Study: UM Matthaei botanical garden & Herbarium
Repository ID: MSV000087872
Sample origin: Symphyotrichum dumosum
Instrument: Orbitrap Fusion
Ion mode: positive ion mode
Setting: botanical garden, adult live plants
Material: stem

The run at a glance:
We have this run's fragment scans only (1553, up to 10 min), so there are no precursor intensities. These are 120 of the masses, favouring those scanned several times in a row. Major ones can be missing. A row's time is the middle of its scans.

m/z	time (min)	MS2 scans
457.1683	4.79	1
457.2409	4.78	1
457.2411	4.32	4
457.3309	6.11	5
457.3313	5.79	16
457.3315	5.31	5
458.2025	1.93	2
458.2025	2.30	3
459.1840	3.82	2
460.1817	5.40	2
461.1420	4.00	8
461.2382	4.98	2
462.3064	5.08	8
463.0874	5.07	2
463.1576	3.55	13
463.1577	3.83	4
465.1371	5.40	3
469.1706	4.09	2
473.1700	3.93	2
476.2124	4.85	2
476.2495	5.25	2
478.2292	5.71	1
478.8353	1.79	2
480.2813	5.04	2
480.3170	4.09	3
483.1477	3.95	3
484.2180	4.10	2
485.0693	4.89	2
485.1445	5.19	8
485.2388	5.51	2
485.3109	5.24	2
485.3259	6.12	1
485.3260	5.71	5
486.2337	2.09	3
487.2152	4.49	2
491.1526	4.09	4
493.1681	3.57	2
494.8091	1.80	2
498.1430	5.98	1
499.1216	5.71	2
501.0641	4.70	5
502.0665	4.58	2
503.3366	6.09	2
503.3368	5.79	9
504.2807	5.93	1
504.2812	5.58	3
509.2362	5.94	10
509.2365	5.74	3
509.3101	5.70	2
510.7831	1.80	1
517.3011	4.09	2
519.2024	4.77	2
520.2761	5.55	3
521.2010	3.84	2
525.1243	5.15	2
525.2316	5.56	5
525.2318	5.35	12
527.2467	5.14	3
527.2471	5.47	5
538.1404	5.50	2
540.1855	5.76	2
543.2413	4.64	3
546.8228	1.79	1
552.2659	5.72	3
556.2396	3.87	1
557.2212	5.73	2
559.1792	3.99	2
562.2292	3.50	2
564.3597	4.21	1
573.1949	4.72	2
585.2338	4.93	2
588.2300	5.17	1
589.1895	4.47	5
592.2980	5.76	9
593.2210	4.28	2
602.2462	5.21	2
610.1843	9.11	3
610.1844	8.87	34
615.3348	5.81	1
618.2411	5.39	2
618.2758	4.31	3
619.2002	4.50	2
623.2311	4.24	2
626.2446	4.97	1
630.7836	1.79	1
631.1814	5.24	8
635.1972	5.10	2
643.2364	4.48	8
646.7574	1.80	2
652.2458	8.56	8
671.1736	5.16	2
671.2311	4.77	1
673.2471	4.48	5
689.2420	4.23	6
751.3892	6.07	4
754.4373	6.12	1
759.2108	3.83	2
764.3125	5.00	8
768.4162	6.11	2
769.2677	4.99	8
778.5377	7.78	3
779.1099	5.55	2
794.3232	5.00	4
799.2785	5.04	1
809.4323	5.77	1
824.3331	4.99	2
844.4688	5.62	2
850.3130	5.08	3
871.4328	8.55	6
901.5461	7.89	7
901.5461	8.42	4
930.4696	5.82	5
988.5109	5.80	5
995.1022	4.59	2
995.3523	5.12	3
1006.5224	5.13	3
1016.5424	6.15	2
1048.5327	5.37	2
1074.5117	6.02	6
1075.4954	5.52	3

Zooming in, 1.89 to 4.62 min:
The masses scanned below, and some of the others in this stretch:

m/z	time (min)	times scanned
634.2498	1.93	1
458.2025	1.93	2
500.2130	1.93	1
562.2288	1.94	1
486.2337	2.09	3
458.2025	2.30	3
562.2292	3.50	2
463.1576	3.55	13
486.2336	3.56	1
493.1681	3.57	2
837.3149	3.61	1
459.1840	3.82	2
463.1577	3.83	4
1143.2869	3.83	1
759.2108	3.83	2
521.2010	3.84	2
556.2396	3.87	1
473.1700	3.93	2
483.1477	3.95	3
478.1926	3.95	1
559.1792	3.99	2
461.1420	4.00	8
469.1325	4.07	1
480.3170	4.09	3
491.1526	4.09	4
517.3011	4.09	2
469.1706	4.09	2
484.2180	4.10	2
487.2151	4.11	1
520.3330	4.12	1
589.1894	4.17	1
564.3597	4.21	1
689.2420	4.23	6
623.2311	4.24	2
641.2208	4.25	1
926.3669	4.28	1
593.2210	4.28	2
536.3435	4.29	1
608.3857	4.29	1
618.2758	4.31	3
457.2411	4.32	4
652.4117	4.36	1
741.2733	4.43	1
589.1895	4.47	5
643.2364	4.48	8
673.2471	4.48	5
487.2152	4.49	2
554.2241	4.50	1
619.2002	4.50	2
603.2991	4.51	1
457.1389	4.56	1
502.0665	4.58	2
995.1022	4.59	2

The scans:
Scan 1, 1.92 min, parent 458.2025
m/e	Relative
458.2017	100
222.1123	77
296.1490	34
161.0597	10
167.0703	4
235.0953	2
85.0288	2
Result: Tentative composition C21H32NO10+.
Annotated peaks: 161.0597: C10H9O2+; 167.0703: C9H11O3+; 222.1123: C12H16NO3+; 296.1490: C15H22NO5+; 458.2017: C21H32NO10+ (precursor)

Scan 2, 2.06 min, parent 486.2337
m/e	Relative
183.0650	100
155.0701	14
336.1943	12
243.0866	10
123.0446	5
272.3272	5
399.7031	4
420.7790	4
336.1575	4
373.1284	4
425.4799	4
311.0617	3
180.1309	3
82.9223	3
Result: Tentative composition C23H36NO10+.
Annotated peaks: 123.0446: C7H7O2+; 155.0701: C8H11O3+; 183.0650: C9H11O4+; 243.0866: C11H15O6+; 336.1943: C19H28O5+•; 373.1284: C20H21O7+

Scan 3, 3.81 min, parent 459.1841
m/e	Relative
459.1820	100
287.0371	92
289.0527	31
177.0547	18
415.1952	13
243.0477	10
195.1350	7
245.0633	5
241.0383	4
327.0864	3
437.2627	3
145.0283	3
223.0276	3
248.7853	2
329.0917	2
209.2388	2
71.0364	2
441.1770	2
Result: C19H32NaO11+; most likely C19H32O11 as [M+Na]+. No structure assigned.
Annotated peaks: 177.0547: C10H9O3+; 195.1350: C10H20NaO2+; 243.0477: C8H12NaO7+; 245.0633: C8H14NaO7+; 287.0371: C9H12NaO9+; 289.0527: C9H14NaO9+; 415.1952: C18H32NaO9+; 459.1820: C19H32NaO11+ (precursor)

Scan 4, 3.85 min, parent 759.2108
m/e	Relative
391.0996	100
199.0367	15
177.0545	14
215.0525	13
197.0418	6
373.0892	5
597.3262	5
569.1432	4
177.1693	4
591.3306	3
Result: Ion formula C34H40NaO18+; adduct and structure open.
Annotated peaks: 177.0545: C10H9O3+; 197.0418: C7H10NaO5+; 199.0367: C10H8NaO3+; 215.0525: C7H12NaO6+; 373.0892: C17H18NaO8+; 391.0996: C17H20NaO9+

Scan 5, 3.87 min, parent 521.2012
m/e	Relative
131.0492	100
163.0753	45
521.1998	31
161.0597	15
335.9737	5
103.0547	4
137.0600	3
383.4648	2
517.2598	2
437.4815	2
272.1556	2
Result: Ion formula C26H33O11+; adduct and structure open.
Annotated peaks: 103.0547: C8H7+; 131.0492: C9H7O+; 161.0597: C10H9O2+; 163.0753: C10H11O2+; 521.1998: C26H33O11+ (precursor)

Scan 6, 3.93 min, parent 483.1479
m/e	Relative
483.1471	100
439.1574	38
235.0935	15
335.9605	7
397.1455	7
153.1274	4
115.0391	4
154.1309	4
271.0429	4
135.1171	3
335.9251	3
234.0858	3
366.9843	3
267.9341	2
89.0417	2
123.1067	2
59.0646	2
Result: C20H28NaO12+; most likely C20H28O12 as [M+Na]+. No structure assigned.
Candidates for C20H28O12 [M+Na]+, with the chance of each: 0.15 COc1cc(CCCO)cc(OC)c1OC1OC(COC(=O)CC(=O)O)C(O)C(O)C1O (in silico); 0.85 not listed
Annotated peaks: 115.0391: C5H7O3+; 135.1171: C10H15+; 153.1274: C10H17O+; 235.0935: C11H16NaO4+; 271.0429: C9H12NaO8+; 397.1455: C17H26NaO9+; 439.1574: C19H28NaO10+; 483.1471: C20H28NaO12+ (precursor)

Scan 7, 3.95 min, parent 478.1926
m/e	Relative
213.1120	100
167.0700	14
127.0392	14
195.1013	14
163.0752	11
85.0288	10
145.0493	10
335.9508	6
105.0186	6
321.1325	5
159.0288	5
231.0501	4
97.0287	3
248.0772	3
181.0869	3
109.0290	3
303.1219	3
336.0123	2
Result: Appears at about the same time as scan 6, and the two masses fit one molecule, C20H28O12, as [M+Na]+ there and [M+NH4]+ here. That would make the ion C20H32NO12+.
Candidates for C20H28O12 [M+NH4]+, with the chance of each: 0.13 COc1cc(CCCO)cc(OC)c1OC1OC(COC(=O)CC(=O)O)C(O)C(O)C1O (in silico); 0.87 not listed
Annotated peaks: 85.0288: C4H5O2+; 105.0186: C3H5O4+; 127.0392: C6H7O3+; 145.0493: C6H9O4+; 159.0288: C6H7O5+; 163.0752: C10H11O2+; 167.0700: C9H11O3+; 195.1013: C11H15O3+; 213.1120: C11H17O4+; 321.1325: C17H21O6+

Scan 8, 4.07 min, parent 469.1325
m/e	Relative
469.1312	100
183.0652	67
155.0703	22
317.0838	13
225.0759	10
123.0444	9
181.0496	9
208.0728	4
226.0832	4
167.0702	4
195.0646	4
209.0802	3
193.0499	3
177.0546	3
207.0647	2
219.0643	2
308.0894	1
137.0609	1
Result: C19H26NaO12+; most likely C19H26O12 as [M+Na]+. No structure assigned.
Annotated peaks: 123.0444: C7H7O2+; 155.0703: C8H11O3+; 167.0702: C9H11O3+; 177.0546: C10H9O3+; 181.0496: C9H9O4+; 183.0652: C9H11O4+; 193.0499: C10H9O4+; 195.0646: C10H11O4+; 209.0802: C11H13O4+; 225.0759: C11H13O5+; 317.0838: C11H18NaO9+; 469.1312: C19H26NaO12+ (precursor)

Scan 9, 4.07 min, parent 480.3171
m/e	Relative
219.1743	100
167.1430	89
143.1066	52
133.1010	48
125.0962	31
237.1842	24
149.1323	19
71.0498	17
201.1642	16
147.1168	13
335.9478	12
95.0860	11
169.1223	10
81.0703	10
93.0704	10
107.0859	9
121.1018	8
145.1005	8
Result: C23H46NO9+; most likely C23H42O9 as [M+NH4]+. No structure assigned.
Annotated peaks: 71.0498: C4H7O+; 81.0703: C6H9+; 93.0704: C7H9+; 95.0860: C7H11+; 107.0859: C8H11+; 121.1018: C9H13+; 125.0962: C8H13O+; 133.1010: C10H13+; 143.1066: C8H15O2+; 145.1005: C11H13+; 147.1168: C11H15+; 149.1323: C11H17+; 167.1430: C11H19O+; 169.1223: C10H17O2+; 201.1642: C15H21+; 219.1743: C15H23O+; 237.1842: C15H25O2+

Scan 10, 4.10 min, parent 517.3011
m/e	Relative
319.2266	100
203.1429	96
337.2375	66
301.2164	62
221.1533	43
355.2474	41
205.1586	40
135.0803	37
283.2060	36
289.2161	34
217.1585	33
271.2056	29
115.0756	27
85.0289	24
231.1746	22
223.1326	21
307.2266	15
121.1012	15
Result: C26H45O10+; most likely C26H44O10 as [M+H]+. No structure assigned. Likely class: Prenol lipids.
Annotated peaks: 85.0289: C4H5O2+; 115.0756: C6H11O2+; 121.1012: C9H13+; 135.0803: C9H11O+; 203.1429: C14H19O+; 205.1586: C14H21O+; 217.1585: C15H21O+; 221.1533: C14H21O2+; 223.1326: C13H19O3+; 231.1746: C16H23O+; 271.2056: C19H27O+; 283.2060: C20H27O+; 289.2161: C19H29O2+; 307.2266: C19H31O3+; 319.2266: C20H31O3+; 337.2375: C20H33O4+; 355.2474: C20H35O5+

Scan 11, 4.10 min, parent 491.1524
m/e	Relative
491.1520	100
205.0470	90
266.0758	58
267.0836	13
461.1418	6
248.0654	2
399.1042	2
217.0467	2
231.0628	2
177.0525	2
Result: C22H28NaO11+; most likely C22H28O11 as [M+Na]+. No structure assigned.
Candidates for C22H28O11 [M+Na]+, with the chance of each: 0.19 COc1cc(C(=O)C(CO)Oc2c(OC)cc(C(O)C(O)CO)cc2OC)cc(OC)c1O (in silico); 0.81 not listed
Annotated peaks: 205.0470: C9H10NaO4+; 266.0758: C11H15NaO6+•; 267.0836: C11H16NaO6+; 461.1418: C21H26NaO10+; 491.1520: C22H28NaO11+ (precursor)

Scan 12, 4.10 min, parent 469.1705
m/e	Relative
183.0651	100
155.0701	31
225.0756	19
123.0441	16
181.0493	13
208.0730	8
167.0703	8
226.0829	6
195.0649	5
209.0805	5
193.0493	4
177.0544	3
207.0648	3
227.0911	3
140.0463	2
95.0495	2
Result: Comes out with scan 11, and together they fit one molecule, C22H28O11, as [M+Na]+ there and [M+H]+ here. So this ion is probably C22H29O11+.
Annotated peaks: 123.0441: C7H7O2+; 155.0701: C8H11O3+; 167.0703: C9H11O3+; 181.0493: C9H9O4+; 183.0651: C9H11O4+; 195.0649: C10H11O4+; 209.0805: C11H13O4+; 225.0756: C11H13O5+

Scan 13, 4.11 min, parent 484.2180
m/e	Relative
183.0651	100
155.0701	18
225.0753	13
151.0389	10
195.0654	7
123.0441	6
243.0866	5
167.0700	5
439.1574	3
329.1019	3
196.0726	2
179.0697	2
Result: C23H34NO10+; most likely C23H30O10 as [M+NH4]+. No structure assigned.
Annotated peaks: 123.0441: C7H7O2+; 151.0389: C8H7O3+; 155.0701: C8H11O3+; 167.0700: C9H11O3+; 183.0651: C9H11O4+; 195.0654: C10H11O4+; 225.0753: C11H13O5+; 243.0866: C11H15O6+

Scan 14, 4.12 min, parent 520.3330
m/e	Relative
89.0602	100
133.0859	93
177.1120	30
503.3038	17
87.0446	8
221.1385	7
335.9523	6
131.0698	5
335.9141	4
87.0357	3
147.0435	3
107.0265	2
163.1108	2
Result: undecaethylene glycol, C22H46O12, [M+NH4]+, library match (level 2). SMILES OCCOCCOCCOCCOCCOCCOCCOCCOCCOCCOCCO.
Annotated peaks: 87.0446: C4H7O2+; 89.0602: C4H9O2+ (*CCOCCO); 131.0698: C6H11O3+; 133.0859: C6H13O3+ (*CCOCCOCCO); 177.1120: C8H17O4+ (*CCOCCOCCOCCO); 221.1385: C10H21O5+ (*CCOCCOCCOCCOCCO)

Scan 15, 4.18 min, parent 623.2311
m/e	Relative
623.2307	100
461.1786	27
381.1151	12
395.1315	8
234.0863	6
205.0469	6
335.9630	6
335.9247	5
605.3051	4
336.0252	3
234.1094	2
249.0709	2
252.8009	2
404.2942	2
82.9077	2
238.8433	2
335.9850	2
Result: C28H40NaO14+; most likely C28H40O14 as [M+Na]+. No structure assigned.
Candidates for C28H40O14 [M+Na]+, with the chance of each: 0.16 COc1cc(CCCO)cc(OC)c1OC(CO)C(O)c1cc(OC)c(OC2OC(CO)C(O)C(O)C2O)c(OC)c1 (in silico); 0.84 not listed
Annotated peaks: 205.0469: C9H10NaO4+; 234.0863: C11H15NaO4+•; 381.1151: C16H22NaO9+; 395.1315: C17H24NaO9+; 461.1786: C22H30NaO9+; 623.2307: C28H40NaO14+ (precursor)

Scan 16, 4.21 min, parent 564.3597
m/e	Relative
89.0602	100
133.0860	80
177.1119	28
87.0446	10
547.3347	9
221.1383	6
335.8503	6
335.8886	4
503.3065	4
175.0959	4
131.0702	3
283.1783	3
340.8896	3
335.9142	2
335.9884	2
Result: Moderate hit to dodecaethylene glycol, OCCOCCOCCOCCOCCOCCOCCOCCOCCOCCOCCOCCO; C24H50O13 as [M+NH4]+. The formula is firmer than the structure.
Annotated peaks: 87.0446: C4H7O2+; 89.0602: C4H9O2+; 131.0702: C6H11O3+; 133.0860: C6H13O3+; 175.0959: C8H15O4+; 177.1119: C8H17O4+; 221.1383: C10H21O5+; 503.3065: C22H47O12+; 547.3347: C24H51O13+

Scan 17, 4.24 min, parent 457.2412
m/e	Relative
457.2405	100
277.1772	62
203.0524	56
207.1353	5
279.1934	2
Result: C21H38NaO9+; most likely C21H38O9 as [M+Na]+. No structure assigned.
Annotated peaks: 203.0524: C6H12NaO6+; 207.1353: C11H20NaO2+; 277.1772: C15H26NaO3+; 457.2405: C21H38NaO9+ (precursor)

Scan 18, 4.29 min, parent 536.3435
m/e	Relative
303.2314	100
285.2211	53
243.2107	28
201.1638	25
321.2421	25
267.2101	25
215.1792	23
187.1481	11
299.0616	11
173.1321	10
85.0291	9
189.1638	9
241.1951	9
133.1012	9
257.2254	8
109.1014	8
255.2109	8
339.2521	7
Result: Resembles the [M+NH4]+ spectrum of Atractyloside B (CC(C)(OC1OC(CO)C(O)C(O)C1O)C1CCC(O)(CO)C2CC(O)C(C)(O)C2C1, m/z 468.2803); the precursor differs by +C5H8. Likely C26H46O10, observed as [M+NH4]+. Treat the relationship as a lead only.
Annotated peaks: 109.1014: C8H13+; 133.1012: C10H13+; 173.1321: C13H17+; 187.1481: C14H19+; 189.1638: C14H21+; 201.1638: C15H21+; 215.1792: C16H23+; 241.1951: C18H25+; 243.2107: C18H27+; 255.2109: C19H27+; 257.2254: C19H29+; 267.2101: C20H27+; 285.2211: C20H29O+

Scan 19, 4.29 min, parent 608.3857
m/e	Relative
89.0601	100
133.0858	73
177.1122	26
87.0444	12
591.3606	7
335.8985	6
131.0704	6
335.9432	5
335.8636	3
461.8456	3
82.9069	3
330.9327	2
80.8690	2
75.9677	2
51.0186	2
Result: [M+NH4]+ of C26H54O14: HO-PEG13-OH, OCCOCCOCCOCCOCCOCCOCCOCCOCCOCCOCCOCCOCCO.
Candidates for C26H54O14 [M+NH4]+, with the chance of each: 0.96 HO-PEG13-OH, OCCOCCOCCOCCOCCOCCOCCOCCOCCOCCOCCOCCOCCO; 0.04 not listed
Annotated peaks: 87.0444: C4H7O2+; 89.0601: C4H9O2+ (*CCOCCO); 131.0704: C6H11O3+; 133.0858: C6H13O3+ (*CCOCCOCCO); 177.1122: C8H17O4+ (*CCOCCOCCOCCO); 591.3606: C26H55O14+

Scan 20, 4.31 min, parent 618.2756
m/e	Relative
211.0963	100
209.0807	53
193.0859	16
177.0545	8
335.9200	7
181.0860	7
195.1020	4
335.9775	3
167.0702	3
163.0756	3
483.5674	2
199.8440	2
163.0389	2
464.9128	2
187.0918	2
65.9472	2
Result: Appears at about the same time as scan 15, and the two masses fit one molecule, C28H40O14, as [M+Na]+ there and [M+NH4]+ here. So this ion is probably C28H44NO14+.
Candidates for C28H40O14 [M+NH4]+, with the chance of each: 0.06 COc1cc(C(OC2OC(CO)C(O)C(O)C2O)C(CO)Oc2c(OC)cc(CCCO)cc2OC)cc(OC)c1O (in silico); 0.04 COc1cc(CCCO)cc(OC)c1OC(CO)C(O)c1cc(OC)c(OC2OC(CO)C(O)C(O)C2O)c(OC)c1 (in silico); 0.03 COc1cc(C(O)C(COC2OC(CO)C(O)C(O)C2O)Oc2c(OC)cc(CCCO)cc2OC)cc(OC)c1O (in silico); 0.87 not listed
Annotated peaks: 177.0545: C10H9O3+; 181.0860: C10H13O3+; 193.0859: C11H13O3+; 195.1020: C11H15O3+; 209.0807: C11H13O4+; 211.0963: C11H15O4+

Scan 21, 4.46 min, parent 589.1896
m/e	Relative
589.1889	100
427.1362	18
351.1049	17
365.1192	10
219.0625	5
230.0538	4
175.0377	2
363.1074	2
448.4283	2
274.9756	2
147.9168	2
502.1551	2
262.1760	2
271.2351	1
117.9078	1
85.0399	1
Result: C27H34NaO13+; most likely C27H34O13 as [M+Na]+. No structure assigned.
Annotated peaks: 175.0377: C8H8NaO3+; 219.0625: C10H12NaO4+; 351.1049: C15H20NaO8+; 363.1074: C18H19O8+; 365.1192: C16H22NaO8+; 427.1362: C21H24NaO8+; 589.1889: C27H34NaO13+ (precursor)

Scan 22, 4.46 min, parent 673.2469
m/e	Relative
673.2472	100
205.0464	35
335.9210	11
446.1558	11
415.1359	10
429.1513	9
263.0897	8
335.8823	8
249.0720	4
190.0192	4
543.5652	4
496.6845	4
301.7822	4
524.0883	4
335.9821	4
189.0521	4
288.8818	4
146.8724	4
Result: Ion formula C32H42NaO14+; adduct and structure open.
Annotated peaks: 189.0521: C9H10NaO3+; 205.0464: C9H10NaO4+; 263.0897: C12H16NaO5+; 415.1359: C20H24NaO8+; 429.1513: C21H26NaO8+; 673.2472: C32H42NaO14+ (precursor)

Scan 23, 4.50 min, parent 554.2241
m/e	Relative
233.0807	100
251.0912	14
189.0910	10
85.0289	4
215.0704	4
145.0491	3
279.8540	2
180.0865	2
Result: C26H36NO12+; most likely C26H32O12 as [M+NH4]+. No structure assigned. Likely class: Lignan glycosides.
Annotated peaks: 189.0910: C12H13O2+; 233.0807: C13H13O4+; 251.0912: C13H15O5+

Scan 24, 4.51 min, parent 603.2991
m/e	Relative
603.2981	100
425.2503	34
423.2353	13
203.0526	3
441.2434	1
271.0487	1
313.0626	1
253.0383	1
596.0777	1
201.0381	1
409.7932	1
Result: C27H48NaO13+; most likely C27H48O13 as [M+Na]+. No structure assigned.
Candidates for C27H48O13 [M+Na]+, with the chance of each: 0.13 C=CC(C)(CCC=C(C)CCC(OC1OC(CO)C(O)C(O)C1O)C(C)(C)O)OC1OC(CO)C(O)C(O)C1O (in silico); 0.05 C=CC(C)(CCC=C(C)CCC(O)C(C)(C)OC1OC(CO)C(O)C(O)C1O)OC1OC(CO)C(O)C(O)C1O (in silico); 0.82 not listed
Annotated peaks: 203.0526: C6H12NaO6+; 423.2353: C21H36NaO7+; 425.2503: C21H38NaO7+; 603.2981: C27H48NaO13+ (precursor)

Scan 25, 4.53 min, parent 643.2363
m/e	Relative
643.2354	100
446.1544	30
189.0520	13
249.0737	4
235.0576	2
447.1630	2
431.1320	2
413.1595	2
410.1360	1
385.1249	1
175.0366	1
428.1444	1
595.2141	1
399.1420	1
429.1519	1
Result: C31H40NaO13+; most likely C31H40O13 as [M+Na]+. No structure assigned.
Annotated peaks: 175.0366: C8H8NaO3+; 189.0520: C9H10NaO3+; 235.0576: C10H12NaO5+; 249.0737: C11H14NaO5+; 385.1249: C19H22NaO7+; 446.1544: C21H27NaO9+•; 447.1630: C21H28NaO9+; 643.2354: C31H40NaO13+ (precursor)

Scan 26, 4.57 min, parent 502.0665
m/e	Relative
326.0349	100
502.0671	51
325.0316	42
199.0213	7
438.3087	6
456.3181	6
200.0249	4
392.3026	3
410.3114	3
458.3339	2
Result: Tentative composition C21H18NaO13+. What was isolated is the M+1 isotope of that ion.

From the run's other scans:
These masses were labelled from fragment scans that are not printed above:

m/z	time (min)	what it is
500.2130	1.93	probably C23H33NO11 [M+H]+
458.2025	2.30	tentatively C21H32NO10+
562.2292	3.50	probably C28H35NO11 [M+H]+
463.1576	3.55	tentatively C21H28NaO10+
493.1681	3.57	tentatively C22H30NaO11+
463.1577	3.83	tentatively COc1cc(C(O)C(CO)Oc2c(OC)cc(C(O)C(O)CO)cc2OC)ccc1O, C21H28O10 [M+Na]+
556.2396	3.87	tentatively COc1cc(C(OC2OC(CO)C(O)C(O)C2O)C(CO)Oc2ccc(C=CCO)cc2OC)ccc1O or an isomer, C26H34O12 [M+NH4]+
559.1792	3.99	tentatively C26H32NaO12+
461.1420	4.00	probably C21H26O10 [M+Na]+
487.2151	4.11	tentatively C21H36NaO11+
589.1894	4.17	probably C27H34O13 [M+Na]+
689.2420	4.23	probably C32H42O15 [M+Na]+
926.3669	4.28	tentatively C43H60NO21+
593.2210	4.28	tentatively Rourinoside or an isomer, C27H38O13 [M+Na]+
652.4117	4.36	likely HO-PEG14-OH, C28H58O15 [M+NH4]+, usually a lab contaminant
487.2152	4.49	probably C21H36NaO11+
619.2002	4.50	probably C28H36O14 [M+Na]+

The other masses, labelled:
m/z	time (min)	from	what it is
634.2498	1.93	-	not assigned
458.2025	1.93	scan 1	tentatively C21H32NO10+
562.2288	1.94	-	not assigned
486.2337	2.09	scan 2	tentatively C23H36NO10+
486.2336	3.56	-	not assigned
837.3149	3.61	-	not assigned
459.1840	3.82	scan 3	probably C19H32O11 [M+Na]+
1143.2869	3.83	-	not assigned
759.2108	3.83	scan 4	C34H40NaO18+
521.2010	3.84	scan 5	C26H33O11+
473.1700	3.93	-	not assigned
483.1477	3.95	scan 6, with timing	probably [M+Na]+ of the molecule that gives 478.1926 (C20H28O12)
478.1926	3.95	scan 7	probably C20H28O12 [M+NH4]+
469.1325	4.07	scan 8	probably C19H26O12 [M+Na]+
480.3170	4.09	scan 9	probably C23H42O9 [M+NH4]+
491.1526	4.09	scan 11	probably C22H28O11 [M+Na]+
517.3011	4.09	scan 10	probably C26H44O10 [M+H]+
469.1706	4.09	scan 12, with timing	probably [M+H]+ of the molecule that gives 491.1526 (C22H28O11)
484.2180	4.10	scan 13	probably C23H30O10 [M+NH4]+
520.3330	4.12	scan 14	putatively undecaethylene glycol, C22H46O12 [M+NH4]+, usually a lab contaminant
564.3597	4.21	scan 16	tentatively dodecaethylene glycol or an isomer, C24H50O13 [M+NH4]+, usually a lab contaminant
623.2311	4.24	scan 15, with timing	probably [M+Na]+ of the molecule that gives 618.2758 (C28H40O14)
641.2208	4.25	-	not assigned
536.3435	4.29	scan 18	probably C26H46O10 [M+NH4]+
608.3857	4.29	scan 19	HO-PEG13-OH, C26H54O14 [M+NH4]+, usually a lab contaminant
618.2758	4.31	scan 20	probably C28H40O14 [M+NH4]+
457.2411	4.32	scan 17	probably C21H38O9 [M+Na]+
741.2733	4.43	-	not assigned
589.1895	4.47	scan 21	probably C27H34O13 [M+Na]+
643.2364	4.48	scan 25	probably C31H40O13 [M+Na]+
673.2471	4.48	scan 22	C32H42NaO14+
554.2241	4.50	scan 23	probably C26H32O12 [M+NH4]+
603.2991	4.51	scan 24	probably C27H48O13 [M+Na]+
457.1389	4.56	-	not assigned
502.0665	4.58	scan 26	perhaps an isotope peak of C21H18NaO13+
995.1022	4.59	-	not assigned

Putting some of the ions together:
- At 3.95 min, 2 masses probably come from one molecule, C20H28O12: 478.1926 [M+NH4]+ and 483.1477 [M+Na]+.
- At 4.09 min, 2 masses probably come from one molecule, C22H28O11: 491.1526 [M+Na]+ and 469.1706 [M+H]+.
- At 4.31 min, 2 masses probably come from one molecule, C28H40O14: 618.2758 [M+NH4]+ and 623.2311 [M+Na]+.